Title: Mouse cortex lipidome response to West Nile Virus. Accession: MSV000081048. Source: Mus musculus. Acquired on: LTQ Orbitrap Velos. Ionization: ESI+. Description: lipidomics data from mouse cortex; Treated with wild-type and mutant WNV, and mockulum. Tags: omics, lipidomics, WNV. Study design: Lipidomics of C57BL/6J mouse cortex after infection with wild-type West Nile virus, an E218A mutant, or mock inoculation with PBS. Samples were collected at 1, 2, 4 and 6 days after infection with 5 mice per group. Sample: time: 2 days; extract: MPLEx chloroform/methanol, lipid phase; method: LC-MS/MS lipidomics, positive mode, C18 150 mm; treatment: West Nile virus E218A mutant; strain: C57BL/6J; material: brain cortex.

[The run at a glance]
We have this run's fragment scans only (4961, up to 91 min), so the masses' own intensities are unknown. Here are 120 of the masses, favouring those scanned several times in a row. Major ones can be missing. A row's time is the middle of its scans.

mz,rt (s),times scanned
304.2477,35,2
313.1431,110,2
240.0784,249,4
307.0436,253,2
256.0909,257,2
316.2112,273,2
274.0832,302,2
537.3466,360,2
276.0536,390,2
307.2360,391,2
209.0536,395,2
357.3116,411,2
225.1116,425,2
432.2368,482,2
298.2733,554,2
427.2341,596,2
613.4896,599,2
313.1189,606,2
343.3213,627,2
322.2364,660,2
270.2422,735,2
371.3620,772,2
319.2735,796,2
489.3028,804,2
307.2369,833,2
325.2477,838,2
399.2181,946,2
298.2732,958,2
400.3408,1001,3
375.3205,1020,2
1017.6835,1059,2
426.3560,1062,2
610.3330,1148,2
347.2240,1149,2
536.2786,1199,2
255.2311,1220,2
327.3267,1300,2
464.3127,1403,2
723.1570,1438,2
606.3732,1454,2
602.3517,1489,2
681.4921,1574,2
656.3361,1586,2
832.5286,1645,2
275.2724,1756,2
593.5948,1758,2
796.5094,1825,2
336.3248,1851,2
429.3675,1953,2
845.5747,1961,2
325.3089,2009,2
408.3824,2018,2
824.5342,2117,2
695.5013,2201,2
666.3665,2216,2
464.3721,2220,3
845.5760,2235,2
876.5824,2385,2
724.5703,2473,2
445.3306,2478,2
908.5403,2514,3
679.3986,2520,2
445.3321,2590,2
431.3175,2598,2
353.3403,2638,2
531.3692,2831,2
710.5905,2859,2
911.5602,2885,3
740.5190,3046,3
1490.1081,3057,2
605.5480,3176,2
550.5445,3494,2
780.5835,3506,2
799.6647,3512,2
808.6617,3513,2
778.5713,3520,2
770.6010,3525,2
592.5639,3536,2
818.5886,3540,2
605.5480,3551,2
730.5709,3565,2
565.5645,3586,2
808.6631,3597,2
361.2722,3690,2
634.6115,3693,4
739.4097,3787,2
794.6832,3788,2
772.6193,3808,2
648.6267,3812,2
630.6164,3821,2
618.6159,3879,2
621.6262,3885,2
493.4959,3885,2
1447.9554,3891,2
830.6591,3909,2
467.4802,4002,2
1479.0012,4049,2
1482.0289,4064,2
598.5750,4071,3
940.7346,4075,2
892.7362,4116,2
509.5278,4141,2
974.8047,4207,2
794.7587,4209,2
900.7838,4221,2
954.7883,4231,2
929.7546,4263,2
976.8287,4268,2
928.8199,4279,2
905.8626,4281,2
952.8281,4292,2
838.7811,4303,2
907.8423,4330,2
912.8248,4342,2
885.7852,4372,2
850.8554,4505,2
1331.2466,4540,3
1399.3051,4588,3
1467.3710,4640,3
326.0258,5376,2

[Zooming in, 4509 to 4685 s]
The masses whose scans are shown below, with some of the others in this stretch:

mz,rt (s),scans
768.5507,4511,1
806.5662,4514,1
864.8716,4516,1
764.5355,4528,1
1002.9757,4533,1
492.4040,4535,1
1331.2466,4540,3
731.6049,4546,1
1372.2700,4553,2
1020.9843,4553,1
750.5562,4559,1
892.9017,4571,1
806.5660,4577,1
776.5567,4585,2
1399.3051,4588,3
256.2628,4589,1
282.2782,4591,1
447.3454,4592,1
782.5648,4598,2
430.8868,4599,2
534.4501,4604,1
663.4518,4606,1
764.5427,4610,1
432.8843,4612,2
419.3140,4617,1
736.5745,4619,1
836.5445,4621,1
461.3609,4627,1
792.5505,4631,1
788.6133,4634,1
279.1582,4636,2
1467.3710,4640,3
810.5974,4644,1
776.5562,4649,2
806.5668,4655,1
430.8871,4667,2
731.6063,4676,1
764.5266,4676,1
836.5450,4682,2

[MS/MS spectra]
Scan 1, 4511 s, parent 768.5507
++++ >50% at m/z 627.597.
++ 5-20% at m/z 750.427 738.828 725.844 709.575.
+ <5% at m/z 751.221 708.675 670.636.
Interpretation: Ion formula probably C43H79NO8P+. Confidence 0.71.
Peak formulas, by exact mass: 627.597: C42H77NO2+•

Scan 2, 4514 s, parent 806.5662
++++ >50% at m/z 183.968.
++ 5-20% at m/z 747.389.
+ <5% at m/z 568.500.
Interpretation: Ion formula probably C46H81NO8P+. Much of the strong signal is not assigned to this ion.

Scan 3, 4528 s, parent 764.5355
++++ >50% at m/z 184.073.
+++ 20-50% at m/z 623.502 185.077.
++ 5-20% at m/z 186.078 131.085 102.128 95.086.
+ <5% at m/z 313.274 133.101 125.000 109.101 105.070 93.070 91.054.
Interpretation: By mass alone: 131.085 C10H11+, 102.128 C6H16N+, 95.086 C7H11+. Formula: undetermined. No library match.

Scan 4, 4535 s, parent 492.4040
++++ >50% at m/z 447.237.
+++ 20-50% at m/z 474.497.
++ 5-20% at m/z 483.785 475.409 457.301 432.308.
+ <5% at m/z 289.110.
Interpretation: Ion formula probably C30H54NO4+. A better scan would help confirm this. Much of the strong signal is not assigned to this ion.

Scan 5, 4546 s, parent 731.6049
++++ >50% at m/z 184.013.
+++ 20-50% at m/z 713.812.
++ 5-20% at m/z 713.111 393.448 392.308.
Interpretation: Tentatively the lipid SM 36:1;O2 (C41H84N2O6P, [M]+). Confidence 0.56.

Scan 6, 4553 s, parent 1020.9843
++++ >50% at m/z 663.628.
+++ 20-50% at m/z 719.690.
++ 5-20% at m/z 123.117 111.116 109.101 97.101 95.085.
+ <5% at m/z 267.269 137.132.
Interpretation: Lipid: TG 62:0 (C65H126O6, [M+NH4]+).
Peak formulas, by exact mass: 95.085: C7H11+; 97.101: C7H13+; 109.101: C8H13+; 111.116: C8H15+; 123.117: C9H15+; 137.132: C10H17+; 267.269: C18H35O+; 663.628: C43H83O4+; 719.690: C47H91O4+

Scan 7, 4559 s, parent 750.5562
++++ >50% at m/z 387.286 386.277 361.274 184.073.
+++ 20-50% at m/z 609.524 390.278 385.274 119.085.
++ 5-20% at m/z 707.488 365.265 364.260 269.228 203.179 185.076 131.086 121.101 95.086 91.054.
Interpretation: By mass alone: 131.086 C10H11+, 121.101 C9H13+, 119.085 C9H11+, 95.086 C7H11+, 91.054 C7H7+. Formula: undetermined. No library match.

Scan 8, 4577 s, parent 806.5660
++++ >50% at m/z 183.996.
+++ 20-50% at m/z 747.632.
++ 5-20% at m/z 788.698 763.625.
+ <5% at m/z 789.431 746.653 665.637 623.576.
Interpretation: Ion formula probably C46H81NO8P+. A better scan would help confirm this.

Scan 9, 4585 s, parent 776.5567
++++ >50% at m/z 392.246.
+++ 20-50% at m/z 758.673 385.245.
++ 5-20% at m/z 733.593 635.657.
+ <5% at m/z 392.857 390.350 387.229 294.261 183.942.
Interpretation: The ion is C45H79NO7P+. A better scan would help confirm this.

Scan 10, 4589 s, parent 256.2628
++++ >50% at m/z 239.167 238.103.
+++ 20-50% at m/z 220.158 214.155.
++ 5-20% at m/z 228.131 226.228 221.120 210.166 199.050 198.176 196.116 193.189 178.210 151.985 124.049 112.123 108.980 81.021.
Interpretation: Ion formula probably C16H34NO+. Much of the strong signal is not assigned to this ion.

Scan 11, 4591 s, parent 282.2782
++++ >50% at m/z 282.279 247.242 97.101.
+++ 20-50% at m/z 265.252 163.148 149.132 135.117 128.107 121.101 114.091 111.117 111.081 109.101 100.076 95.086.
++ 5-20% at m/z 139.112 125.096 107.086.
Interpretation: Tentatively the lipid FA 18:1 amide (C18H35NO, [M+H]+). Confidence 0.53.
Peak formulas, by exact mass: 95.086: C7H11+ (loss of C11H25NO); 97.101: C7H13+ (loss of C11H23NO); 100.076: C5H10NO+ (loss of C13H26); 107.086: C8H11+; 109.101: C8H13+ (loss of C10H23NO); 111.081: C7H11O+ (loss of C11H25N); 111.117: C8H15+ (loss of C10H21NO); 114.091: C6H12NO+ (loss of C12H24); 121.101: C9H13+; 125.096: C8H13O+ (loss of C10H23N); 128.107: C7H14NO+ (loss of C11H22); 135.117: C10H15+; 139.112: C9H15O+ (loss of C9H21N); 149.132: C11H17+; 247.242: C18H31+ (loss of H2O + NH3); 265.252: C18H33O+ (loss of NH3); 282.279: precursor

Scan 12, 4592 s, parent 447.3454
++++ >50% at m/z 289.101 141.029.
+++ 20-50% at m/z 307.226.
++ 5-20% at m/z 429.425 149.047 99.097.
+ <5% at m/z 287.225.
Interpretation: Ion formula probably C28H47O4+. Another ion of the same compound would help confirm this. Much of the strong signal is not assigned to this ion.

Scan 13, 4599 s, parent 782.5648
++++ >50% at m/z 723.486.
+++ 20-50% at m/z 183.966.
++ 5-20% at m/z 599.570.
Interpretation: Ion formula probably C44H81NO8P+. A better scan would help confirm this.

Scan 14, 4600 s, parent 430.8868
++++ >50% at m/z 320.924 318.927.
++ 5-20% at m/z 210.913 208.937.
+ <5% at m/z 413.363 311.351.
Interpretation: Likely inorganic or metal-containing ion. A better scan would help confirm this. Confidence 0.78.

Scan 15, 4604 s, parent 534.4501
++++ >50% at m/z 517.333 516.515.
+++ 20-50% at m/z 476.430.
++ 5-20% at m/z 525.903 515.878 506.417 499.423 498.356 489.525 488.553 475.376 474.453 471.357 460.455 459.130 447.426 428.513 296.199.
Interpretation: Ion formula probably C33H60NO4+. Much of the strong signal is not assigned to this ion.

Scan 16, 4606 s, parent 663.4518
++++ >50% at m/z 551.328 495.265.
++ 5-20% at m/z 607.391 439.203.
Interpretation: [M+H]+ of C42H63O4P, probably Tris(2,4-di-tert-butylphenyl)phosphate, CC(C)(C)c1ccc(OP(=O)(Oc2ccc(C(C)(C)C)cc2C(C)(C)C)Oc2ccc(C(C)(C)C)cc2C(C)(C)C)c(C(C)(C)C)c1. Confidence 0.80. Likely class: Organic phosphoric acids and derivatives.
Peak formulas, by exact mass: 439.203: C26H32O4P+; 495.265: C30H40O4P+ (loss of C12H24); 551.328: C34H48O4P+ (loss of C8H16); 607.391: C38H56O4P+ (loss of C4H8)
Candidates for C42H63O4P [M+H]+, with the chance of each: Tris(2,4-di-tert-butylphenyl)phosphate, CC(C)(C)c1ccc(OP(=O)(Oc2ccc(C(C)(C)C)cc2C(C)(C)C)Oc2ccc(C(C)(C)C)cc2C(C)(C)C)c(C(C)(C)C)c1, p=80%; tris(3,5-ditert-butylphenyl) phosphate, CC(C)(C)c1cc(OP(=O)(Oc2cc(C(C)(C)C)cc(C(C)(C)C)c2)Oc2cc(C(C)(C)C)cc(C(C)(C)C)c2)cc(C(C)(C)C)c1, p=4%; not listed, p=16%

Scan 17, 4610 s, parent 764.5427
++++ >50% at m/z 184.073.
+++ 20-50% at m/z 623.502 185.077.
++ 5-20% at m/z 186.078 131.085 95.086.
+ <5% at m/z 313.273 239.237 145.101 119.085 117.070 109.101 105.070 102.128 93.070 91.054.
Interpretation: By mass alone: 131.085 C10H11+, 95.086 C7H11+. Formula: undetermined. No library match.

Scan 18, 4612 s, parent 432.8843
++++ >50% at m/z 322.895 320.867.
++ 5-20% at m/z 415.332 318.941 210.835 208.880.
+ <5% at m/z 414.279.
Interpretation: Likely inorganic or metal-containing ion. A better scan would help confirm this. Confidence 0.73.

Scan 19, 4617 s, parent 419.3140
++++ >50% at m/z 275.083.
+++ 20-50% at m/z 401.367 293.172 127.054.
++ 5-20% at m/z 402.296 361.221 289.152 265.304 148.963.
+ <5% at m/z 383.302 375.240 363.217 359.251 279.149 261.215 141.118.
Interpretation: The ion is C26H43O4+. A better scan would help confirm this. Much of the strong signal is not assigned to this ion.

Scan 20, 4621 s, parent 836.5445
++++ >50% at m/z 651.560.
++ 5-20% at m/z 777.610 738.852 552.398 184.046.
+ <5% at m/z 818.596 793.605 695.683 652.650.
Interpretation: Ion formula probably C46H79NO10P+. A better scan would help confirm this. Confidence 0.62.

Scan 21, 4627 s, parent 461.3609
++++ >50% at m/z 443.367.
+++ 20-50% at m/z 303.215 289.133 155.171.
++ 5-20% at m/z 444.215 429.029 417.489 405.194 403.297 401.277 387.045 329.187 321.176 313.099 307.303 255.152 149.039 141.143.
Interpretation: Ion formula probably C29H49O4+. A better scan would help confirm this. Much of the strong signal is not assigned to this ion.

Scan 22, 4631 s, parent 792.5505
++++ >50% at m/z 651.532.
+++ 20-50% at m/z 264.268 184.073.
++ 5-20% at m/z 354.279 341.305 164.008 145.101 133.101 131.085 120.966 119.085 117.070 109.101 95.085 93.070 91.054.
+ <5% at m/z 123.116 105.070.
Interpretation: The ion is C45H79NO8P+.

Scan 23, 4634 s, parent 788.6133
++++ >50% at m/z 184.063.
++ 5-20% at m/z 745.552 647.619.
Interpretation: Ion formula probably C44H87NO8P+. A better scan would help confirm this. Much of the strong signal is not assigned to this ion.

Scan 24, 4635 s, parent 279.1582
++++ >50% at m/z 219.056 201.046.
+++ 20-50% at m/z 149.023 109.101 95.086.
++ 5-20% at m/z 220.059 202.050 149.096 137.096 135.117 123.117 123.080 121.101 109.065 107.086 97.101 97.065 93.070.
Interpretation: The ion is C16H23O4+.

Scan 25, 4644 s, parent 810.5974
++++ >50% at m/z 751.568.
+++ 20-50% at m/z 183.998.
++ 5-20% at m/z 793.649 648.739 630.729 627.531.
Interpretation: Ion formula probably C46H85NO8P+.

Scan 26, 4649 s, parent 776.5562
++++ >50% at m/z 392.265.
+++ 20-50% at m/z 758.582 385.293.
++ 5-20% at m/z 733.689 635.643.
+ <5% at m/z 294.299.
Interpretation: The ion is C45H79NO7P+. A better scan would help confirm this.

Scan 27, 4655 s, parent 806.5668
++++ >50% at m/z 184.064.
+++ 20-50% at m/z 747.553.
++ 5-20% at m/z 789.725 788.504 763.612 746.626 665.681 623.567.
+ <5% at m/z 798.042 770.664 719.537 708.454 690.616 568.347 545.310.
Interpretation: Ion formula probably C46H81NO8P+. Confidence 0.56.
Peak formulas, by exact mass: 719.537: C43H76O6P+ (loss of C3H5NO2); 747.553: C44H78NO6P+•

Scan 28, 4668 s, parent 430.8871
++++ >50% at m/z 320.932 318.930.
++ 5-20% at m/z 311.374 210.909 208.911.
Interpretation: Likely inorganic or metal-containing ion. Confidence 0.65.

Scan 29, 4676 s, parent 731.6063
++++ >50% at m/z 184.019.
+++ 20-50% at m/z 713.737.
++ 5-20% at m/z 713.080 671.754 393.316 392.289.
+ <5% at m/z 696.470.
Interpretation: Ion formula probably C41H84N2O6P+. A better scan would help confirm this.

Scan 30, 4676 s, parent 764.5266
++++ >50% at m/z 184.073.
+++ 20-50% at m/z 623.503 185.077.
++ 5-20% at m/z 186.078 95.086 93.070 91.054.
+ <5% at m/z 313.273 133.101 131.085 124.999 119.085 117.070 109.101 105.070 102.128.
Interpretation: By mass alone: 95.086 C7H11+, 93.070 C7H9+, 91.054 C7H7+. Formula: undetermined. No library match.

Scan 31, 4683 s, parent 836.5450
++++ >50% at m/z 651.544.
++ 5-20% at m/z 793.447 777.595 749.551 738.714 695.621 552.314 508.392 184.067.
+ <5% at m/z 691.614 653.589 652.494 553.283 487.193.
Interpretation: Ion formula probably C46H79NO10P+. A better scan would help confirm this. Confidence 0.70.
Peak formulas, by exact mass: 508.392: C30H55NO3P+; 651.544: C40H76O4P+ (loss of C6H3NO6); 653.589: C44H77O3+ (loss of C2H2NO7P); 749.551: C44H78O7P+ (loss of C2HNO3)

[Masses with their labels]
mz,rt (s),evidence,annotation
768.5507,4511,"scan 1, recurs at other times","tentatively C43H79NO8P+ (perhaps background, or a peak's tail)"
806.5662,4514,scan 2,tentatively C46H81NO8P+ (the spectrum may be mixed)
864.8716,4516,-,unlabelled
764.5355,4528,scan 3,unlabelled
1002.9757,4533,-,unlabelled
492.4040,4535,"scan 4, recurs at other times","tentatively C30H54NO4+ (the spectrum may be mixed) (perhaps background, or a peak's tail)"
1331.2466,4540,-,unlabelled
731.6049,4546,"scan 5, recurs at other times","tentatively SM 36:1;O2, C41H84N2O6P [M]+ (perhaps background, or a peak's tail)"
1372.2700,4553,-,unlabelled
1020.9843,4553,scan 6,"TG 62:0, C65H126O6 [M+NH4]+"
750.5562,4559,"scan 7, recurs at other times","unlabelled (perhaps background, or a peak's tail)"
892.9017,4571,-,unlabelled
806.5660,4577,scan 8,tentatively C46H81NO8P+
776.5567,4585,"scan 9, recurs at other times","probably C45H79NO7P+ (perhaps background, or a peak's tail)"
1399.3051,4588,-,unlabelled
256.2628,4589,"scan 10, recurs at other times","tentatively C16H34NO+ (the spectrum may be mixed) (perhaps background, or a peak's tail)"
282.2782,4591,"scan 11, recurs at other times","tentatively FA 18:1 amide, C18H35NO [M+H]+, usually a lab contaminant (perhaps background, or a peak's tail)"
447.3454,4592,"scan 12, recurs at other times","tentatively C28H47O4+ (the spectrum may be mixed) (perhaps background, or a peak's tail)"
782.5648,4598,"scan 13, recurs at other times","tentatively C44H81NO8P+ (perhaps background, or a peak's tail)"
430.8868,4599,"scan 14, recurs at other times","probably an inorganic or metal-containing ion (perhaps background, or a peak's tail)"
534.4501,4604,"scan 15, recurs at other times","tentatively C33H60NO4+ (the spectrum may be mixed) (perhaps background, or a peak's tail)"
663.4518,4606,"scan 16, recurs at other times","likely Tris(2,4-di-tert-butylphenyl)phosphate, C42H63O4P [M+H]+, usually a lab contaminant (perhaps background, or a peak's tail)"
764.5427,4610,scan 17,unlabelled
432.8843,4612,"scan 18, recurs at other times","probably an inorganic or metal-containing ion (perhaps background, or a peak's tail)"
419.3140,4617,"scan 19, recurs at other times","probably C26H43O4+ (the spectrum may be mixed) (perhaps background, or a peak's tail)"
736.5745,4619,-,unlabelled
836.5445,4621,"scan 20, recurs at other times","tentatively C46H79NO10P+ (perhaps background, or a peak's tail)"
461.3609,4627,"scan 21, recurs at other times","tentatively C29H49O4+ (the spectrum may be mixed) (perhaps background, or a peak's tail)"
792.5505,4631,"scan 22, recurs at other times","probably C45H79NO8P+ (perhaps background, or a peak's tail)"
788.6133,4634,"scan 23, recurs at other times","tentatively C44H87NO8P+ (the spectrum may be mixed) (perhaps background, or a peak's tail)"
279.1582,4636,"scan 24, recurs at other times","probably C16H23O4+ (perhaps background, or a peak's tail)"
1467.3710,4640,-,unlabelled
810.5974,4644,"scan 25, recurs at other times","tentatively C46H85NO8P+ (perhaps background, or a peak's tail)"
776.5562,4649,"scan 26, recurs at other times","probably C45H79NO7P+ (perhaps background, or a peak's tail)"
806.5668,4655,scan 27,tentatively C46H81NO8P+
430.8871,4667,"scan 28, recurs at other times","probably an inorganic or metal-containing ion (perhaps background, or a peak's tail)"
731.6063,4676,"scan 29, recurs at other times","tentatively C41H84N2O6P+ (perhaps background, or a peak's tail)"
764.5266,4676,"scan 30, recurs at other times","unlabelled (perhaps background, or a peak's tail)"
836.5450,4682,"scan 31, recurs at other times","tentatively C46H79NO10P+ (perhaps background, or a peak's tail)"